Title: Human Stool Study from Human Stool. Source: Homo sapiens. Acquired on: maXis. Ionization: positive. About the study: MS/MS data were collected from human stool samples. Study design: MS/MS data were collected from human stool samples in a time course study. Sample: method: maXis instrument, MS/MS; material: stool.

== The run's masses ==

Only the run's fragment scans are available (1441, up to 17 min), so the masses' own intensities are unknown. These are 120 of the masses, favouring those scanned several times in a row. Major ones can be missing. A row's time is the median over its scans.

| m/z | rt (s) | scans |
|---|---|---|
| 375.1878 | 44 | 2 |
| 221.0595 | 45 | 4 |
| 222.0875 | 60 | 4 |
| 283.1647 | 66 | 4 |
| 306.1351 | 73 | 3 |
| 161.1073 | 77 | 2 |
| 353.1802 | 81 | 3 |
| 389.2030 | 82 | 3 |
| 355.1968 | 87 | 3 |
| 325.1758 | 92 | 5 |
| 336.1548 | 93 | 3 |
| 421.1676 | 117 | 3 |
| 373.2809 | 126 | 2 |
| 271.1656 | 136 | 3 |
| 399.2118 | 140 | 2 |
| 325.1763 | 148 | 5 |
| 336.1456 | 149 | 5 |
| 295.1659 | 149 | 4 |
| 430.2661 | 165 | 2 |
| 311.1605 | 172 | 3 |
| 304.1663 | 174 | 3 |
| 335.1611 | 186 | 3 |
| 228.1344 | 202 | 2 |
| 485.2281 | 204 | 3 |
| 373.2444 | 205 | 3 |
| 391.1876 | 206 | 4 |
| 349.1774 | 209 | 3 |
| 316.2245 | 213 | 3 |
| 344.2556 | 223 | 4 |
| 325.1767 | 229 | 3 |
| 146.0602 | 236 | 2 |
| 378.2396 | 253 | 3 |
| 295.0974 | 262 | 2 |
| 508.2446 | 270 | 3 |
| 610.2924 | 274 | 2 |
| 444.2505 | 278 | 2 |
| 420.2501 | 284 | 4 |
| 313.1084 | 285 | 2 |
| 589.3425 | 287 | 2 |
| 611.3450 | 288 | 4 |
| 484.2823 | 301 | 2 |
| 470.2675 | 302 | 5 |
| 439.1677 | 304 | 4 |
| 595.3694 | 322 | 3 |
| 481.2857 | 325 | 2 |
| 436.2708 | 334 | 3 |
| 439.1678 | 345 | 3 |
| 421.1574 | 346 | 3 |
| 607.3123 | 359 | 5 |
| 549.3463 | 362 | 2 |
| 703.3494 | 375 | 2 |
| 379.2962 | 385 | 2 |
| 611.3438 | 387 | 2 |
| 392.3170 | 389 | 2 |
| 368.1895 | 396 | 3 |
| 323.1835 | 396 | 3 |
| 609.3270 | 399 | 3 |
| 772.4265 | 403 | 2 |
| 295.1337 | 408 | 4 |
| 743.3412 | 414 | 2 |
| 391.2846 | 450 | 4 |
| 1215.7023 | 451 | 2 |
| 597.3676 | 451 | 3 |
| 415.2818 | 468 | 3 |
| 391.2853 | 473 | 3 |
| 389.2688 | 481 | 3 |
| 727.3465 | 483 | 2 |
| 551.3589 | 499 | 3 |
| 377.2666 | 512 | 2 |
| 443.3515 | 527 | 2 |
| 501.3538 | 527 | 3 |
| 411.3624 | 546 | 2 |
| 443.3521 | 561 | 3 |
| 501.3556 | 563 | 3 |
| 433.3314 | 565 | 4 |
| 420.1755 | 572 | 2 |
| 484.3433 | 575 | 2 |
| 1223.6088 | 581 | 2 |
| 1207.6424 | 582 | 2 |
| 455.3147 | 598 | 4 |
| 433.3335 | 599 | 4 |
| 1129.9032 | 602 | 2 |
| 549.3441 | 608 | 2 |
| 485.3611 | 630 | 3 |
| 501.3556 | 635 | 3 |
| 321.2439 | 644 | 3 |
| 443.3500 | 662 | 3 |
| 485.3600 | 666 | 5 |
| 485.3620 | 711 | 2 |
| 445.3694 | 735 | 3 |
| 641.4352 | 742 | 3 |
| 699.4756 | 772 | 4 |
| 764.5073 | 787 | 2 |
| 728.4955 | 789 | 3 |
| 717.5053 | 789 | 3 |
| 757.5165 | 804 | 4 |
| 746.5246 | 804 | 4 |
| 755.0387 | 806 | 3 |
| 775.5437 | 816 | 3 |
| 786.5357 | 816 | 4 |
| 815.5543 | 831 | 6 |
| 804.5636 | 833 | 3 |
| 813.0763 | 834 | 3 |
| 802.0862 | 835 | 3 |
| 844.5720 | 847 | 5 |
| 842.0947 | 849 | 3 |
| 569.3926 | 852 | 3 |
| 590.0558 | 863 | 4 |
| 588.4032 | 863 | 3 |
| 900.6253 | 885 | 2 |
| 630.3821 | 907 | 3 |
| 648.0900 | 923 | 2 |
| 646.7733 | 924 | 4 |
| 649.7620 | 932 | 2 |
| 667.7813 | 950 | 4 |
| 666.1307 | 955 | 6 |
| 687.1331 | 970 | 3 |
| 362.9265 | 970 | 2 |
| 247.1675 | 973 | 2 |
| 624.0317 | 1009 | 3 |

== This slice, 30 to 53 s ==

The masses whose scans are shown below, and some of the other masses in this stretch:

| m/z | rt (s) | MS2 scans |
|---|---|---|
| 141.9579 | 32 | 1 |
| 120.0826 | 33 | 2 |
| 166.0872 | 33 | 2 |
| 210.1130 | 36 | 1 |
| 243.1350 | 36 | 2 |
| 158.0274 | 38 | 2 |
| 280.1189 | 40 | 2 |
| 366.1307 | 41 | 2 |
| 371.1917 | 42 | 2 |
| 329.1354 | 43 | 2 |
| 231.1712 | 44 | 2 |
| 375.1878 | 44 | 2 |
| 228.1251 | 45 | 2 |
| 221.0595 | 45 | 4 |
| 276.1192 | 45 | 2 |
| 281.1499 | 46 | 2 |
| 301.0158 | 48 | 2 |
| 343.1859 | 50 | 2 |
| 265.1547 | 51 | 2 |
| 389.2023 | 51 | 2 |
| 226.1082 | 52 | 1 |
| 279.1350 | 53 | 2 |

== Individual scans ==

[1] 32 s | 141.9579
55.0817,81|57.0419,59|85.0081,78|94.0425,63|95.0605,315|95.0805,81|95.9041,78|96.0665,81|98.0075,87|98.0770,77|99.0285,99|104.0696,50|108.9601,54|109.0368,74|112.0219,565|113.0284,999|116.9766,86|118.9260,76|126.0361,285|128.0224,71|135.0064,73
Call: Formula: undetermined. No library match.

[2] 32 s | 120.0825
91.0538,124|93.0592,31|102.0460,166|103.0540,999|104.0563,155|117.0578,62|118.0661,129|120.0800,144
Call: Fragments with one fitting formula: 118.0661 C8H8N+, 103.0540 C8H7+. Formula: undetermined. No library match.

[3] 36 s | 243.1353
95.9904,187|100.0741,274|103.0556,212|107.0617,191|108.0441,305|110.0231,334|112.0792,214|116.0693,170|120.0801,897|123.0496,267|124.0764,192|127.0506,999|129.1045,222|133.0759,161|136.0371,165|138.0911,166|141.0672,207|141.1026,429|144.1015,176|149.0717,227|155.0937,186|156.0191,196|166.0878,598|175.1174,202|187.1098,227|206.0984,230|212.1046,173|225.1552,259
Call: Tentative composition C11H19N2O4+. This scan alone may not settle the call.

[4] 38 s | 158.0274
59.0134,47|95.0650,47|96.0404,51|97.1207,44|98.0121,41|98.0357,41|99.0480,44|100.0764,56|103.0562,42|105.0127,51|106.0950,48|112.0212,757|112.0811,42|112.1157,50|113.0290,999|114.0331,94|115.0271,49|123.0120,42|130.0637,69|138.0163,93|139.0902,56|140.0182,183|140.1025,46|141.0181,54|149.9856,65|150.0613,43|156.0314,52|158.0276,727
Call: Mass differences fit CH2O2 to 112.0212. Tentative composition C6H8NO2S+. This spectrum alone may not be enough to confirm it.
Ranked candidates for C6H7NO2S [M+H]+:
0.46 Cc1ncsc1CC(=O)O
0.54 none of these

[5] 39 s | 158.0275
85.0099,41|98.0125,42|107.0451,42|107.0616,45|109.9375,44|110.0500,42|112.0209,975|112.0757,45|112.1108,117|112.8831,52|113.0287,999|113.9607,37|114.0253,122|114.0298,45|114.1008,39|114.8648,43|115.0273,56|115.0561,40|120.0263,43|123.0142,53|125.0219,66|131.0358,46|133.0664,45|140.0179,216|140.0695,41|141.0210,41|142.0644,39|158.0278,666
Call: Mass differences fit CH2O2 to 112.0209. Tentative composition C6H8NO2S+. This spectrum alone may not be enough to confirm it.
Ranked candidates for C6H7NO2S [M+H]+:
0.46 Cc1ncsc1CC(=O)O
0.54 none of these

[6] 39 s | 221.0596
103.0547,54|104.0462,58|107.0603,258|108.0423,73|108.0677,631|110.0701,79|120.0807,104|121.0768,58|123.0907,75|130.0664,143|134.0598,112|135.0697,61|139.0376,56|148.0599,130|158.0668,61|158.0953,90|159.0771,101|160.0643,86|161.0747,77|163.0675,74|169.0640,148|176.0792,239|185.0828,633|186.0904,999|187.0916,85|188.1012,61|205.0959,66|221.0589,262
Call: Mass differences fit HCl to 185.0828. Likely formula C10H9ClN4 ([M+H]+, ion C10H10ClN4+).

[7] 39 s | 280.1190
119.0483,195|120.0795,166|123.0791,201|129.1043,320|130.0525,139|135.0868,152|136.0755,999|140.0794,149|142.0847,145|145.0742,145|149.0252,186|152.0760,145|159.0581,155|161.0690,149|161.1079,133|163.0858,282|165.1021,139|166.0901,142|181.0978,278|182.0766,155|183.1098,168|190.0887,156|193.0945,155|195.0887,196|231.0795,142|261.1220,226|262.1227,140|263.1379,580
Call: Tentative composition C14H18NO5+. Some main peaks are unassigned, so the spectrum may be mixed.

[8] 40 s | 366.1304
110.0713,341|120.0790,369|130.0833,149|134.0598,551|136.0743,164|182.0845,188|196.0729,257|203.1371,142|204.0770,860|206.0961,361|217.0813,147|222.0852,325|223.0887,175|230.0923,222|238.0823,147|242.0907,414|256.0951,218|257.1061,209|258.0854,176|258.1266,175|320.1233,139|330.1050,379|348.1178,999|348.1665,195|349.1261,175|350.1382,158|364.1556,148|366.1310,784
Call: Mass differences fit H2O to 348.1178, CH2O2 to 320.1233, C6H10O5 to 204.0770. Tentative composition C16H20N3O7+.

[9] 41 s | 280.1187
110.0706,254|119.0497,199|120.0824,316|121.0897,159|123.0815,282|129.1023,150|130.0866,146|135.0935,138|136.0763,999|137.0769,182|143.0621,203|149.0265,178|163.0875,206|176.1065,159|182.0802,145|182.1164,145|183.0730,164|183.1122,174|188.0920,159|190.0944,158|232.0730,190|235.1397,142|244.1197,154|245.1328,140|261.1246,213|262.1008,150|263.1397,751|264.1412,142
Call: Tentative composition C14H18NO5+. This scan alone may not settle the call. Some main peaks are unassigned, so the spectrum may be mixed.

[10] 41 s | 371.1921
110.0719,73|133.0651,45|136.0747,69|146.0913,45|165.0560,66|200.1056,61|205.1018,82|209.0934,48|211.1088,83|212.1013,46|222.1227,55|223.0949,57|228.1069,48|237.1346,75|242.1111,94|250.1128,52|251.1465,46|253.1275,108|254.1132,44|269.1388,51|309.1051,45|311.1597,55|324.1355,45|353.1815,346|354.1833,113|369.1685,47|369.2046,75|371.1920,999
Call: Mass differences fit H2O to 353.1815. Fragments with one fitting formula: 146.0913 C5H12N3O2+. Formula: undetermined. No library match.

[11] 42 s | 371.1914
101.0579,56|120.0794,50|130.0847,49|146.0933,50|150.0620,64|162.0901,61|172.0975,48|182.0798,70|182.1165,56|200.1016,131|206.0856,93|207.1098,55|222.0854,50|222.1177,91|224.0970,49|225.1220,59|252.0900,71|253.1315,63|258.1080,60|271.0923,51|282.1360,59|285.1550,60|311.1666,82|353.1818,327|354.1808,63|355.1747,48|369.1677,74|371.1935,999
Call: Mass differences fit H2O to 353.1818. Fragments with one fitting formula: 172.0975 C8H14NO3+. Formula: undetermined. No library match.

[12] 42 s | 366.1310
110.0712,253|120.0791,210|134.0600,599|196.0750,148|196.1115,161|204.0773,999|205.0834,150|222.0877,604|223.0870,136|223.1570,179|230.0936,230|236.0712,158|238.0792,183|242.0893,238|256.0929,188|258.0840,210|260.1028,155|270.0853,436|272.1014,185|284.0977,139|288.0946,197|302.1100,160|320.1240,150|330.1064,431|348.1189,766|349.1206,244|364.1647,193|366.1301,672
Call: Composition C16H20N3O7+; not identified further.

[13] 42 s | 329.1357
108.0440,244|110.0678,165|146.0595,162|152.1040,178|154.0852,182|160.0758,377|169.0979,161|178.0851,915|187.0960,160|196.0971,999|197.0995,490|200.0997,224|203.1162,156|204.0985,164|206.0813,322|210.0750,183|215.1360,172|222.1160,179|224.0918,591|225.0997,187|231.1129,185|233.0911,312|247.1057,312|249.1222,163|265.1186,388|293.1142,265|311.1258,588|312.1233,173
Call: Mass differences fit H2O to 311.1258, 2 H2O to 293.1142, CH2O2 + H2O to 265.1186. Likely formula C14H20N2O7 ([M+H]+, ion C14H21N2O7+).

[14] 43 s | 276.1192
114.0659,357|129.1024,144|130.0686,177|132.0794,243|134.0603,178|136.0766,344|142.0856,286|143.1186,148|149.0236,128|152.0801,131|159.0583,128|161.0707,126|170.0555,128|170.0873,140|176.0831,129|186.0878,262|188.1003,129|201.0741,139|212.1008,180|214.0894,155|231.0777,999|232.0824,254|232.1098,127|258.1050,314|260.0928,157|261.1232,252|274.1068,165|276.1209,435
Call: Mass differences fit C6H10O5 to 114.0659. Fragments with one fitting formula: 170.0555 C6H8N3O3+, 143.1186 C7H15N2O+, 136.0766 C8H10NO+. Often a marker: 136.0766 (tyrosine immonium); isomers are possible. Formula: undetermined. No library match.

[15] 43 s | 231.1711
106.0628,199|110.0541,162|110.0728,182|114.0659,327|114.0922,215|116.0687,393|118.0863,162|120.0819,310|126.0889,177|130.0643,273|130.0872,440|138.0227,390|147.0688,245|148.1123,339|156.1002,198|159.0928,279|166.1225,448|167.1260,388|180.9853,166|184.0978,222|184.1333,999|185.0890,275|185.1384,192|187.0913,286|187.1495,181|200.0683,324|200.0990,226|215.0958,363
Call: Tentative composition C11H23N2O3+. This scan alone may not settle the call. Some main peaks are unassigned, so the spectrum may be mixed.

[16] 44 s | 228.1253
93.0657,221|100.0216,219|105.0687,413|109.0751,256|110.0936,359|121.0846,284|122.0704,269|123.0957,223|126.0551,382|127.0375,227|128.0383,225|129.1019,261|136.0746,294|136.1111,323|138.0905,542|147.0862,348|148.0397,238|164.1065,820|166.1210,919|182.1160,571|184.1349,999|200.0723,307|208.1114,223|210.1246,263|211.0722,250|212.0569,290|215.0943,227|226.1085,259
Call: Mass differences fit CO2 to 184.1349. Tentative composition C11H18NO4+. This scan alone may not settle the call.

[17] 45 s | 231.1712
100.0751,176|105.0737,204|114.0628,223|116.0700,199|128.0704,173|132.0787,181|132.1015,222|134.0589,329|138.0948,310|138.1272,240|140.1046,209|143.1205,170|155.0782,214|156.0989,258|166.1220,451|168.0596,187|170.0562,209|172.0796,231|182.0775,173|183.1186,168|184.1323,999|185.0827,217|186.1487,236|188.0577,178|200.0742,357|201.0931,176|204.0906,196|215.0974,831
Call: Mass differences fit CH3NO to 186.1487. Tentative composition C11H23N2O3+. Some main peaks are unassigned, so the spectrum may be mixed.

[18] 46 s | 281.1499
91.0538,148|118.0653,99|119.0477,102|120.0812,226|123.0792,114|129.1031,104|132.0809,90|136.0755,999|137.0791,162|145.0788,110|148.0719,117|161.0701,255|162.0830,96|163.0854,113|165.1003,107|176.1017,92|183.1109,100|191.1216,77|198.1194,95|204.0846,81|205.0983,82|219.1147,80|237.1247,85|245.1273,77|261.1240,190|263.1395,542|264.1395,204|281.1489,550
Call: Likely formula C14H20N2O4 ([M+H]+, ion C14H21N2O4+).
Ranked candidates for C14H20N2O4 [M+H]+:
0.14 Tyrosyl-Valine, CC(C)C(NC(=O)C(N)Cc1ccc(O)cc1)C(=O)O
0.04 CCCC(NC(=O)C(N)Cc1ccc(O)cc1)C(=O)O (in silico)
0.03 CCCC(N)C(=O)NC(Cc1ccc(O)cc1)C(=O)O
0.79 none of these

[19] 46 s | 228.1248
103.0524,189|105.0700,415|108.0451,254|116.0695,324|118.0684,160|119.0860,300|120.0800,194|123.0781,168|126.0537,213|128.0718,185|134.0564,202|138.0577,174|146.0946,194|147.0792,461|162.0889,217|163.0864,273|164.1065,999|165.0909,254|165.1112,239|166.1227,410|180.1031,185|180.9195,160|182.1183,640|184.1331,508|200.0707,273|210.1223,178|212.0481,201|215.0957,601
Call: Mass differences fit CH2O2 to 182.1183. Tentative composition C11H18NO4+. This scan alone may not settle the call.

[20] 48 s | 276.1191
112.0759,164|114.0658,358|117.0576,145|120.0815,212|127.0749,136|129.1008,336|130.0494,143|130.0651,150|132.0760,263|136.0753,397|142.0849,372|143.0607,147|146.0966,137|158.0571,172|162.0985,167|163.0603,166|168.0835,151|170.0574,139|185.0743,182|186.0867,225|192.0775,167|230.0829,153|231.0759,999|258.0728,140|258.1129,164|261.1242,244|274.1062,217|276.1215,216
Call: Mass differences fit C6H10O5 to 114.0658. Fragments with one fitting formula: 146.0966 C10H12N+, 130.0494 C5H8NO3+, 120.0815 C8H10N+. Often a marker: 120.0815 (phenylalanine immonium); isomers are possible. Formula: undetermined. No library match.

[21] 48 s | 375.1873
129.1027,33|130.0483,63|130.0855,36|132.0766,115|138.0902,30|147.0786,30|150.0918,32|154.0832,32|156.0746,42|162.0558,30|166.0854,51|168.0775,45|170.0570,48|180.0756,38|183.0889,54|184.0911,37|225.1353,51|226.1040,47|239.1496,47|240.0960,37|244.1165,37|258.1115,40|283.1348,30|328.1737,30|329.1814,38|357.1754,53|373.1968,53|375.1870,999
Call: Mass differences fit H2O to 357.1754, CH2O2 to 329.1814. Fragments with one fitting formula: 150.0918 C9H12NO+, 129.1027 C6H13N2O+. Formula: undetermined. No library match.

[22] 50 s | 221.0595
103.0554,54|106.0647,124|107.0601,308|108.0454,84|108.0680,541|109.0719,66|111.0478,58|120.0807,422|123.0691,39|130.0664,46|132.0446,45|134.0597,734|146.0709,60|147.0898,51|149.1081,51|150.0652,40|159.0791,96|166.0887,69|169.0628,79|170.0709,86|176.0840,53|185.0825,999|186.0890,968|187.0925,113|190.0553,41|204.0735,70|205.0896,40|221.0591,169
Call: Mass differences fit HCl to 185.0825. Likely formula C10H9ClN4 ([M+H]+, ion C10H10ClN4+).
Ranked candidates for C10H9ClN4 [M+H]+:
0.11 4-N-(6-chloropyridazin-3-yl)benzene-1,4-diamine, Nc1ccc(Nc2ccc(Cl)nn2)cc1
0.05 Nc1ccc(Nc2nccc(Cl)n2)cc1 (in silico)
0.84 none of these

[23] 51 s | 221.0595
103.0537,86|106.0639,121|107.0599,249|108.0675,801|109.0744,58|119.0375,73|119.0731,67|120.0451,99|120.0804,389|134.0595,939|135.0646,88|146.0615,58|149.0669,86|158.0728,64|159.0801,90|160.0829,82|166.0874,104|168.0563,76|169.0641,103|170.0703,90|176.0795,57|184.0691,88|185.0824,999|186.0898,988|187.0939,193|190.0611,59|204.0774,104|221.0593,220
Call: Mass differences fit HCl to 185.0824. Likely formula C10H9ClN4 ([M+H]+, ion C10H10ClN4+).

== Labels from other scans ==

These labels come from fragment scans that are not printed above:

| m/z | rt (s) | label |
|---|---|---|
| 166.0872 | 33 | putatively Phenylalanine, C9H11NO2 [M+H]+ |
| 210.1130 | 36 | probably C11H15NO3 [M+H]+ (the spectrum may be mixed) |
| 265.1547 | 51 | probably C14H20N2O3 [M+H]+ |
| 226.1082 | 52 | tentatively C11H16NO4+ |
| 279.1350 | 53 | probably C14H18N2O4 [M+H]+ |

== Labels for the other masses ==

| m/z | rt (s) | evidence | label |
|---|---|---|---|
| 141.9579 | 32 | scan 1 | not assigned |
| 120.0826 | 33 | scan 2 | not assigned |
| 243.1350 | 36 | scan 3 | tentatively C11H19N2O4+ |
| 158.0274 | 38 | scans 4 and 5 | tentatively C6H8NO2S+ |
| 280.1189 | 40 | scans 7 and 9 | tentatively C14H18NO5+ (the spectrum may be mixed) |
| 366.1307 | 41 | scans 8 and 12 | tentatively C16H20N3O7+ |
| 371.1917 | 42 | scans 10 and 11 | not assigned |
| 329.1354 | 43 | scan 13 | probably C14H20N2O7 [M+H]+ |
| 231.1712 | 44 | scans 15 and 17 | tentatively C11H23N2O3+ (the spectrum may be mixed) |
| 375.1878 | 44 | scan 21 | not assigned |
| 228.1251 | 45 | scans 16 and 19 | tentatively C11H18NO4+ |
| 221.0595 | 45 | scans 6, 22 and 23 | probably C10H9ClN4 [M+H]+ |
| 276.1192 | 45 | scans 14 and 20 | not assigned |
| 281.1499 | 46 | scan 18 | probably C14H20N2O4 [M+H]+ |
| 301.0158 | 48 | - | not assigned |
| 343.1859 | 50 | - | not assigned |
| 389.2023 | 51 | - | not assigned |